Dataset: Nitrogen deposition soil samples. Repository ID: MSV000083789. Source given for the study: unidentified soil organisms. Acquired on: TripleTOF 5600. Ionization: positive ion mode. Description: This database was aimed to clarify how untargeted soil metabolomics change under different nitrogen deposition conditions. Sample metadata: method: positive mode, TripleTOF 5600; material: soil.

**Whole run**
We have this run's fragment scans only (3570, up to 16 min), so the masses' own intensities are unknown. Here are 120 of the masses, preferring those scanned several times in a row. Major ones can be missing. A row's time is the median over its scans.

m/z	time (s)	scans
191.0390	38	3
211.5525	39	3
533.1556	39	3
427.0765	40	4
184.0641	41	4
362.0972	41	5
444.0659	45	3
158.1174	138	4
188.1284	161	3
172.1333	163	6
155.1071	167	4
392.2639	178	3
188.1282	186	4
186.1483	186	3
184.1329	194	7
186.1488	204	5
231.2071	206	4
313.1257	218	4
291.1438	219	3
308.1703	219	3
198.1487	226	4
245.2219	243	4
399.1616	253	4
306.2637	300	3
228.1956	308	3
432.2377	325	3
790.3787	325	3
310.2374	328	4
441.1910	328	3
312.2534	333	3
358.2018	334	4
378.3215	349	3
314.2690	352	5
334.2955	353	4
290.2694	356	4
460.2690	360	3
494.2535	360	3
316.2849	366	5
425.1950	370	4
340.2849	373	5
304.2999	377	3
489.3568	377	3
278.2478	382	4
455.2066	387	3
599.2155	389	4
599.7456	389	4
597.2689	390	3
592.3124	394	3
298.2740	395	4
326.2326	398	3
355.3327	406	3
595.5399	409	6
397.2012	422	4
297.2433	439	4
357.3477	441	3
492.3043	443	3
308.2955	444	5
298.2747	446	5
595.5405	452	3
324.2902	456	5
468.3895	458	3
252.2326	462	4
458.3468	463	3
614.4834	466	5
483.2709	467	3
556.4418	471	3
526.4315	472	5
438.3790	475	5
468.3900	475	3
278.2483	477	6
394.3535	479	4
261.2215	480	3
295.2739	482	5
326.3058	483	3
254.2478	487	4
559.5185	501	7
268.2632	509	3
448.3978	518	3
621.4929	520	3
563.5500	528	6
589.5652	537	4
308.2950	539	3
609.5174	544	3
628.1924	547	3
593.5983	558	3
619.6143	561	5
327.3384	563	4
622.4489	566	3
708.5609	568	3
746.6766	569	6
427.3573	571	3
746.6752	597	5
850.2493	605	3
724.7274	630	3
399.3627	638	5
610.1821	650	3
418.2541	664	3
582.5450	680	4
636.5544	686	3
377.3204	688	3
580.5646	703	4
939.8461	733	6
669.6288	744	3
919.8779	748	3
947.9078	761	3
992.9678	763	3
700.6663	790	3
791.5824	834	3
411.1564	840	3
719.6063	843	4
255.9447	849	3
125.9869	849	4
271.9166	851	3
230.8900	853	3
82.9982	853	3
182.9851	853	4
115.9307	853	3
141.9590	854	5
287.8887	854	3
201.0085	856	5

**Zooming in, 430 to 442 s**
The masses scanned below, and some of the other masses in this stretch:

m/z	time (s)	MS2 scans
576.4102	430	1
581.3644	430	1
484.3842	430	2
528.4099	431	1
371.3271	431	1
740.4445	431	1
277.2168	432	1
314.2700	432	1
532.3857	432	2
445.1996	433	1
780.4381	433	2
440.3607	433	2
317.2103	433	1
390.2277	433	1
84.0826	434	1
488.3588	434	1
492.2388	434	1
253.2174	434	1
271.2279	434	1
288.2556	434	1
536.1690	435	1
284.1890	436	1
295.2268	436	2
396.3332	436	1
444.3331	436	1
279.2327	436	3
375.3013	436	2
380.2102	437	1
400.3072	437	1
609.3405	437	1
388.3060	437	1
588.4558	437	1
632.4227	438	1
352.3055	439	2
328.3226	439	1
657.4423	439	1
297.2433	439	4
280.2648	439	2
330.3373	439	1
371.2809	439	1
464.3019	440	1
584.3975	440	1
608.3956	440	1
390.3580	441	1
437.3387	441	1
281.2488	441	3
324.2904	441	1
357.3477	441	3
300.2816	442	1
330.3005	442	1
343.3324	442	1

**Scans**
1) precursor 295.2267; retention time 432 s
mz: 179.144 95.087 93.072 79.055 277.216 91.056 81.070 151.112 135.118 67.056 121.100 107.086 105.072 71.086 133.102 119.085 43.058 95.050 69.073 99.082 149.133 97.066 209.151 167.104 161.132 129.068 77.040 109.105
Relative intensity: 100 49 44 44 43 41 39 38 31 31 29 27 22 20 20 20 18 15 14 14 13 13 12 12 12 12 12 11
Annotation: Likely formula C18H30O3 ([M+H]+, ion C18H31O3+).
Annotated peaks: m/z 71.086 C5H11+; m/z 77.040 C6H5+; m/z 79.055 C6H7+; m/z 81.070 C6H9+; m/z 95.050 C6H7O+; m/z 95.087 C7H11+; m/z 97.066 C6H9O+; m/z 99.082 C6H11O+; m/z 107.086 C8H11+; m/z 119.085 C9H11+; m/z 121.100 C9H13+; m/z 133.102 C10H13+; m/z 135.118 C10H15+; m/z 149.133 C11H17+; m/z 151.112 C10H15O+; m/z 161.132 C12H17+; m/z 179.144 C12H19O+; m/z 277.216 C18H29O2+ (H2O lost)

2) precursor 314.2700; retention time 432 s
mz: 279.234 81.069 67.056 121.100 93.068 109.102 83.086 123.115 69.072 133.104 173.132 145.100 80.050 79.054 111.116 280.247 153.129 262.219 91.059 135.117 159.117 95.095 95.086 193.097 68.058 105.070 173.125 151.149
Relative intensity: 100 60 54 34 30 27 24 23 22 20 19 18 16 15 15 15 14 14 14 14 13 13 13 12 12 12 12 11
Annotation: Composition C18H36NO3+; not identified further.
Annotated peaks: m/z 79.054 C6H7+; m/z 80.050 C5H6N+; m/z 81.069 C6H9+; m/z 83.086 C6H11+; m/z 95.086 C7H11+; m/z 105.070 C8H9+; m/z 109.102 C8H13+; m/z 111.116 C8H15+; m/z 121.100 C9H13+; m/z 135.117 C10H15+; m/z 151.149 C11H19+; m/z 159.117 C12H15+; m/z 262.219 C17H28NO+; m/z 279.234 C18H31O2+ (H2O + NH3 lost)

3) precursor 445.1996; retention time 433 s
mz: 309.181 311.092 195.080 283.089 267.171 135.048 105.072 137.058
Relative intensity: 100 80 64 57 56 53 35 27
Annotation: Likely formula C26H30O5 ([M+Na]+, ion C26H30NaO5+). Another ion of the same compound would help confirm this.
Annotated peaks: m/z 137.058 C6H10NaO2+; m/z 267.171 C17H24NaO+; m/z 309.181 C19H26NaO2+; m/z 311.092 C18H15O5+

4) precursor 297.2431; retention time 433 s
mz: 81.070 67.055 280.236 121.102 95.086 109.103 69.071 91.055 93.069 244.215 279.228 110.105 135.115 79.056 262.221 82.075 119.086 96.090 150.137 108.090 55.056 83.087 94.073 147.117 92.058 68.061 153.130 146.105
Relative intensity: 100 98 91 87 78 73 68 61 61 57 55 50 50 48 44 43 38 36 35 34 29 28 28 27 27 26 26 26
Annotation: Composition C18H33O3+; not identified further. Much of the strong signal is not assigned to this ion.

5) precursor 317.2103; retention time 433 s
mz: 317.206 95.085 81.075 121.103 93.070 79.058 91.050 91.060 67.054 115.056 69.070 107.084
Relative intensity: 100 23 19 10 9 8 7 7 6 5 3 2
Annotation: Comes out with scan 1, and the two masses fit one molecule, C18H30O3, as [M+H]+ there and [M+Na]+ here. So this ion is probably C18H30NaO3+.

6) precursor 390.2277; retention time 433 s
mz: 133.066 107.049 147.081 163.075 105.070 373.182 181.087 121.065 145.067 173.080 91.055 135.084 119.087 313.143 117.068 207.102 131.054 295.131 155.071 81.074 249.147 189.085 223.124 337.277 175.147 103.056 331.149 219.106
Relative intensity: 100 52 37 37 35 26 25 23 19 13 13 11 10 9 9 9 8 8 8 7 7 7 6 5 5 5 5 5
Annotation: Composition C22H32NO5+; not identified further.
Annotated peaks: m/z 91.055 C7H7+; m/z 103.056 C8H7+; m/z 105.070 C8H9+; m/z 107.049 C7H7O+; m/z 119.087 C9H11+; m/z 121.065 C8H9O+; m/z 133.066 C9H9O+; m/z 147.081 C10H11O+; m/z 155.071 C8H11O3+; m/z 163.075 C10H11O2+; m/z 173.080 C8H13O4+; m/z 181.087 C10H13O3+; m/z 207.102 C12H15O3+; m/z 249.147 C15H21O3+; m/z 295.131 C19H19O3+; m/z 313.143 C19H21O4+

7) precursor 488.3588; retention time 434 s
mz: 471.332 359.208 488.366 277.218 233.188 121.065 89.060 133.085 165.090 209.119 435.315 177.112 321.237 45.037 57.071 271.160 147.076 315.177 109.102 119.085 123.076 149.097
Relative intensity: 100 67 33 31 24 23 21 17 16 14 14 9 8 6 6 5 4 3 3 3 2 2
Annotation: Likely CC(C)(C)CC(C)(C)c1ccc(OCCOCCOCCOCCOCCOCCO)cc1 (C26H46O7, [M+NH4]+). Likely class: Benzene and substituted derivatives.
Chance of each structure for C26H46O7 [M+NH4]+: CC(C)(C)CC(C)(C)c1ccc(OCCOCCOCCOCCOCCOCCO)cc1: 0.78; not listed: 0.22
Annotated peaks: m/z 57.071 C4H9+ (*C(C)(C)C); m/z 121.065 C8H9O+; m/z 165.090 C10H13O2+; m/z 209.119 C12H17O3+; m/z 233.188 C16H25O+ (*CCOc1ccc(C(C)(C)CC(C)(C)C)cc1); m/z 359.208 C18H31O7+ (*c1ccc(OCCOCCOCCOCCOCCOCCO)cc1); m/z 435.315 C26H43O5+ (2 H2O + NH3 lost); m/z 471.332 C26H47O7+ (NH3 lost)

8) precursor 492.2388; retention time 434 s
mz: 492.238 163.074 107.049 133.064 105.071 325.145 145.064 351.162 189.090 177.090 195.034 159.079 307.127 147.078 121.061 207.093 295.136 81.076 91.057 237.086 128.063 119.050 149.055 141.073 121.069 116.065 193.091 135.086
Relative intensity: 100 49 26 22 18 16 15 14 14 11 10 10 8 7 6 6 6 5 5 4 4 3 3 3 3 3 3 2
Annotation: Likely formula C29H30O6 ([M+NH4]+, ion C29H34NO6+).
Annotated peaks: m/z 105.071 C8H9+; m/z 107.049 C7H7O+; m/z 119.050 C8H7O+; m/z 133.064 C9H9O+; m/z 145.064 C10H9O+; m/z 159.079 C11H11O+; m/z 163.074 C10H11O2+; m/z 177.090 C11H13O2+; m/z 189.090 C12H13O2+; m/z 325.145 C20H21O4+; m/z 351.162 C22H23O4+; m/z 492.238 C29H34NO6+ precursor

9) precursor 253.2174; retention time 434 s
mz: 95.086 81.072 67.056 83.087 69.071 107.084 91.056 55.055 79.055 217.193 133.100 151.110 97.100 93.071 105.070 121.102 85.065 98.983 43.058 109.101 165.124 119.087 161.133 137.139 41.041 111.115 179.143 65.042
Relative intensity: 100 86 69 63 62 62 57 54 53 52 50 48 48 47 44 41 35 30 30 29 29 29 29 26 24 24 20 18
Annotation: Best ion formula, uncertain: C16H29O2+. A better scan would help confirm this.

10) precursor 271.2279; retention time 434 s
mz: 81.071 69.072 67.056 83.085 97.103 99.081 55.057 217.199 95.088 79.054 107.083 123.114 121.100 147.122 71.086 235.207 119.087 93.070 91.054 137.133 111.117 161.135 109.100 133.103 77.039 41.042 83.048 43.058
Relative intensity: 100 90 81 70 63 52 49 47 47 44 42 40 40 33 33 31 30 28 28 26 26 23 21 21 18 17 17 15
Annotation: Composition C16H31O3+; not identified further.
Annotated peaks: m/z 71.086 C5H11+; m/z 77.039 C6H5+; m/z 79.054 C6H7+; m/z 81.071 C6H9+; m/z 83.048 C5H7O+; m/z 83.085 C6H11+; m/z 91.054 C7H7+; m/z 93.070 C7H9+; m/z 97.103 C7H13+; m/z 99.081 C6H11O+; m/z 111.117 C8H15+; m/z 119.087 C9H11+; m/z 121.100 C9H13+; m/z 137.133 C10H17+; m/z 235.207 C16H27O+ (2 H2O lost)

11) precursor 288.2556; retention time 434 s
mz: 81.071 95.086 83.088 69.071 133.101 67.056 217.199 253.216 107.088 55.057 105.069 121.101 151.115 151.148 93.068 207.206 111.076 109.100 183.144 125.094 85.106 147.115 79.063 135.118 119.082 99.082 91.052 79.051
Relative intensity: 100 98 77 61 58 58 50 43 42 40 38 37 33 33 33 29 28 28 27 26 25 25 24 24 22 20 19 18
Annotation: Best ion formula, uncertain: C16H34NO3+. Another ion of the same compound would help confirm this. Much of the strong signal is not assigned to this ion.

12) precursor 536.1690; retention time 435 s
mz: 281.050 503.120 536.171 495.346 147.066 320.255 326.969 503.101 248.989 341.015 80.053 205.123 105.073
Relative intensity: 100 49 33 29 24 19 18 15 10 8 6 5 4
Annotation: Reads as siloxane background ion.

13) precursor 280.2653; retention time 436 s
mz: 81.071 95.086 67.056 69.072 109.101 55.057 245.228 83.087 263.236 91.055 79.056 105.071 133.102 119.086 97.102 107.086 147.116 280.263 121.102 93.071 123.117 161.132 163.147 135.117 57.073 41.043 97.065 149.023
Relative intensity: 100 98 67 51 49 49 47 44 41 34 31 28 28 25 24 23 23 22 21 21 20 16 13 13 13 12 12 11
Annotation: Composition C18H34NO+; not identified further. Likely class: Fatty Acyls.
Annotated peaks: m/z 81.071 C6H9+; m/z 91.055 C7H7+; m/z 93.071 C7H9+; m/z 95.086 C7H11+; m/z 97.065 C6H9O+; m/z 97.102 C7H13+; m/z 105.071 C8H9+; m/z 107.086 C8H11+; m/z 109.101 C8H13+; m/z 119.086 C9H11+; m/z 121.102 C9H13+; m/z 123.117 C9H15+; m/z 133.102 C10H13+; m/z 135.117 C10H15+; m/z 147.116 C11H15+; m/z 163.147 C12H19+; m/z 245.228 C18H29+ (H2O + NH3 lost); m/z 263.236 C18H31O+ (NH3 lost); m/z 280.263 C18H34NO+ precursor

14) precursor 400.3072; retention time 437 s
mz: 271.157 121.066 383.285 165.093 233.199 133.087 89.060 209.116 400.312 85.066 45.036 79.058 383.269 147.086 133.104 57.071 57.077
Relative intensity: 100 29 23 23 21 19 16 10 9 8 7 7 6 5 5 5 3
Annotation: Composition C22H42NO5+; not identified further. A better scan would help confirm this. Much of the strong signal is not assigned to this ion.

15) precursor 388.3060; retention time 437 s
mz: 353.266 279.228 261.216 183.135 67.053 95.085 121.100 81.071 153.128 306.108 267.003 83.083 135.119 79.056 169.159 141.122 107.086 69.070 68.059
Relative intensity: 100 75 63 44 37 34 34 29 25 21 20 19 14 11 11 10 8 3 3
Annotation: Tentatively the lipid MG 18:2;O (C21H38O5, [M+NH4]+). A better scan would help confirm this.
Annotated peaks: m/z 67.053 C5H7+; m/z 81.071 C6H9+; m/z 95.085 C7H11+; m/z 107.086 C8H11+; m/z 121.100 C9H13+; m/z 153.128 C10H17O+; m/z 169.159 C11H21O+; m/z 353.266 C21H37O4+ (H2O + NH3 lost)

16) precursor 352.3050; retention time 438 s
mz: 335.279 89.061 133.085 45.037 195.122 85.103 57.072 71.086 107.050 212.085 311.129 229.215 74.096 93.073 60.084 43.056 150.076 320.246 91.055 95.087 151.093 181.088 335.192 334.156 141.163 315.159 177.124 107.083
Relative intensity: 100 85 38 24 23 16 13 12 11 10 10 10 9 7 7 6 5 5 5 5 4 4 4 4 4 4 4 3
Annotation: Tentatively 2-[2-[2-(2-decoxyethoxy)ethoxy]ethoxy]ethanol, CCCCCCCCCCOCCOCCOCCOCCO or a related isomer (C18H38O5, [M+NH4]+).
Annotated peaks: m/z 71.086 C5H11+; m/z 85.103 C6H13+; m/z 91.055 C7H7+; m/z 95.087 C7H11+; m/z 107.050 C7H7O+; m/z 150.076 C5H12NO4+; m/z 195.122 C8H19O5+; m/z 335.279 C18H39O5+ (NH3 lost)

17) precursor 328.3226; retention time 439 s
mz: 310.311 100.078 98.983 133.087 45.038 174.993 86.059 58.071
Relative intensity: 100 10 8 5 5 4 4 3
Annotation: Best ion formula, uncertain: C20H42NO2+. Another ion of the same compound would help confirm this.
Annotated peaks: m/z 86.059 C4H8NO+; m/z 310.311 C20H40NO+ (H2O lost)

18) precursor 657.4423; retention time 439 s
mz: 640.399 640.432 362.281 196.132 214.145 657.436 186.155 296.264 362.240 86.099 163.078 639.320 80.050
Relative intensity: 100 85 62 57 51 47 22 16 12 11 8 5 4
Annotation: Composition C33H61N4O9+; not identified further. A better scan would help confirm this.

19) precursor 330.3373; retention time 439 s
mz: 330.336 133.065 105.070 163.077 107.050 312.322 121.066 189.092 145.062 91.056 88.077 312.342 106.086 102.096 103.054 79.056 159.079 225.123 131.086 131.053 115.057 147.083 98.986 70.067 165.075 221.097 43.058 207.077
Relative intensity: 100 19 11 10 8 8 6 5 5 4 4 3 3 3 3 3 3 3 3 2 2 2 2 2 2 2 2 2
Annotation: Best ion formula, uncertain: C20H44NO2+.

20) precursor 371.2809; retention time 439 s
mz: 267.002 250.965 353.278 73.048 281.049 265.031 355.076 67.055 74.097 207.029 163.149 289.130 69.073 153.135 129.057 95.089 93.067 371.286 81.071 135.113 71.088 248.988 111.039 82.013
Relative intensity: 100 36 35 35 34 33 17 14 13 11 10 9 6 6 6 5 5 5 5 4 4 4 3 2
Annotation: Best ion formula, uncertain: C21H39O5+. Another ion of the same compound would help confirm this. Much of the strong signal is not assigned to this ion.

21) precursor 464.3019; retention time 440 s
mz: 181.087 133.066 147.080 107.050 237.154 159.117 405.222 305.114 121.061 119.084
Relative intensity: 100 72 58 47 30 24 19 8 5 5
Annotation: Composition C26H42NO6+; not identified further.
Annotated peaks: m/z 107.050 C7H7O+; m/z 133.066 C9H9O+; m/z 147.080 C10H11O+; m/z 159.117 C12H15+; m/z 181.087 C10H13O3+

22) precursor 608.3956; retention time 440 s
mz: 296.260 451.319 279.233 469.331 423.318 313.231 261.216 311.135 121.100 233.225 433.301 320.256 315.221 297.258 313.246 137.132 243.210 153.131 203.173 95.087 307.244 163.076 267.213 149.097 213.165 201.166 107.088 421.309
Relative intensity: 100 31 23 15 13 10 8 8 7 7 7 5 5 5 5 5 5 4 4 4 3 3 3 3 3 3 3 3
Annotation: Best ion formula, uncertain: C37H54NO6+.
Annotated peaks: m/z 121.100 C9H13+; m/z 137.132 C10H17+; m/z 233.225 C17H29+; m/z 243.210 C18H27+; m/z 279.233 C18H31O2+; m/z 296.260 C18H34NO2+; m/z 297.258 C22H33+; m/z 451.319 C30H43O3+; m/z 469.331 C30H45O4+

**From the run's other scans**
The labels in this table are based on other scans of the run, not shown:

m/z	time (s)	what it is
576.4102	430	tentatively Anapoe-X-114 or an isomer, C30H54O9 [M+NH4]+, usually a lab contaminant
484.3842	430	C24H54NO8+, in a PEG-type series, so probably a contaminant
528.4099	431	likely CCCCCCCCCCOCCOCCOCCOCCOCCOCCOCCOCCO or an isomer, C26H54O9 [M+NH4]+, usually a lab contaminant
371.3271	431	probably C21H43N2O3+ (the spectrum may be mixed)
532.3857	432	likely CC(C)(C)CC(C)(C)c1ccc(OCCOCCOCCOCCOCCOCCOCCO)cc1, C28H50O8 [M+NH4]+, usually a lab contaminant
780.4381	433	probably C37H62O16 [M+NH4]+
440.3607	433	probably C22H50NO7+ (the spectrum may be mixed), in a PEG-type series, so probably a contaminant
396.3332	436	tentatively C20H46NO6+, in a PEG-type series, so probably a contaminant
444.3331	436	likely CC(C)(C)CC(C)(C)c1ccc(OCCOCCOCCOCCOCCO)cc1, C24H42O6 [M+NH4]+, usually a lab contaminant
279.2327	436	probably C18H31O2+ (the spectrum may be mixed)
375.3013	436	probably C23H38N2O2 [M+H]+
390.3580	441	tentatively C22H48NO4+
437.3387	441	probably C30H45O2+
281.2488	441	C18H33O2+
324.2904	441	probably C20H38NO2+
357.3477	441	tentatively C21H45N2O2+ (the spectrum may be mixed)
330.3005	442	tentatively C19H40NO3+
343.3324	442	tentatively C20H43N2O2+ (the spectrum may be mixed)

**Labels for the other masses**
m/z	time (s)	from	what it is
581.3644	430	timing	probably [M+Na]+ of the molecule that gives 576.4102 (tentatively Anapoe-X-114 or an isomer), usually a lab contaminant
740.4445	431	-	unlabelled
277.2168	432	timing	probably [M+H-H2O]+ of the molecule that gives 295.2268 (C18H30O3)
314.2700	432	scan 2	C18H36NO3+
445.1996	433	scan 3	probably C26H30O5 [M+Na]+
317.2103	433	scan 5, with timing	probably [M+Na]+ of the molecule that gives 295.2268 (C18H30O3)
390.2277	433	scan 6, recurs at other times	C22H32NO5+ (perhaps background, or a peak's tail)
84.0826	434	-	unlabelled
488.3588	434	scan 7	likely CC(C)(C)CC(C)(C)c1ccc(OCCOCCOCCOCCOCCOCCO)cc1, C26H46O7 [M+NH4]+, usually a lab contaminant
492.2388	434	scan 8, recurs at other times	probably C29H30O6 [M+NH4]+ (perhaps background, or a peak's tail)
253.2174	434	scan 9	tentatively C16H29O2+
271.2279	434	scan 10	C16H31O3+
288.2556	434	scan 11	tentatively C16H34NO3+ (the spectrum may be mixed)
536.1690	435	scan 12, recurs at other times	probably a siloxane background ion (perhaps background, or a peak's tail)
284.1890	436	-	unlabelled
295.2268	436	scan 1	probably C18H30O3 [M+H]+
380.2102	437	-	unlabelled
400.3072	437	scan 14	probably C22H42NO5+ (the spectrum may be mixed)
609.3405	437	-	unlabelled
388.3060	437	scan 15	tentatively MG 18:2;O, C21H38O5 [M+NH4]+
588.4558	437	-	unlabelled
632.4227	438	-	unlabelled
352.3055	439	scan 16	tentatively 2-[2-[2-(2-decoxyethoxy)ethoxy]ethoxy]ethanol or an isomer, C18H38O5 [M+NH4]+, usually a lab contaminant
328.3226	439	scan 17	tentatively C20H42NO2+
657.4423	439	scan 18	probably C33H61N4O9+
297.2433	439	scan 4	probably C18H33O3+ (the spectrum may be mixed)
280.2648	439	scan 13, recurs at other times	C18H34NO+ (perhaps background, or a peak's tail)
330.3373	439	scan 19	tentatively C20H44NO2+
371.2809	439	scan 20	tentatively C21H39O5+ (the spectrum may be mixed)
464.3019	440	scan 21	C26H42NO6+
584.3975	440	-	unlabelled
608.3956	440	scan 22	tentatively C37H54NO6+
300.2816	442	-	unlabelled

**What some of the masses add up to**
- At 430 s, 2 masses probably come from one molecule, tentatively Anapoe-X-114 or an isomer (C30H54O9), usually a lab contaminant: 576.4102 [M+NH4]+ and 581.3644 [M+Na]+.
- At 436 s, 3 masses probably come from one molecule, C18H30O3: 295.2268 [M+H]+, 317.2103 [M+Na]+ and 277.2168 [M+H-H2O]+.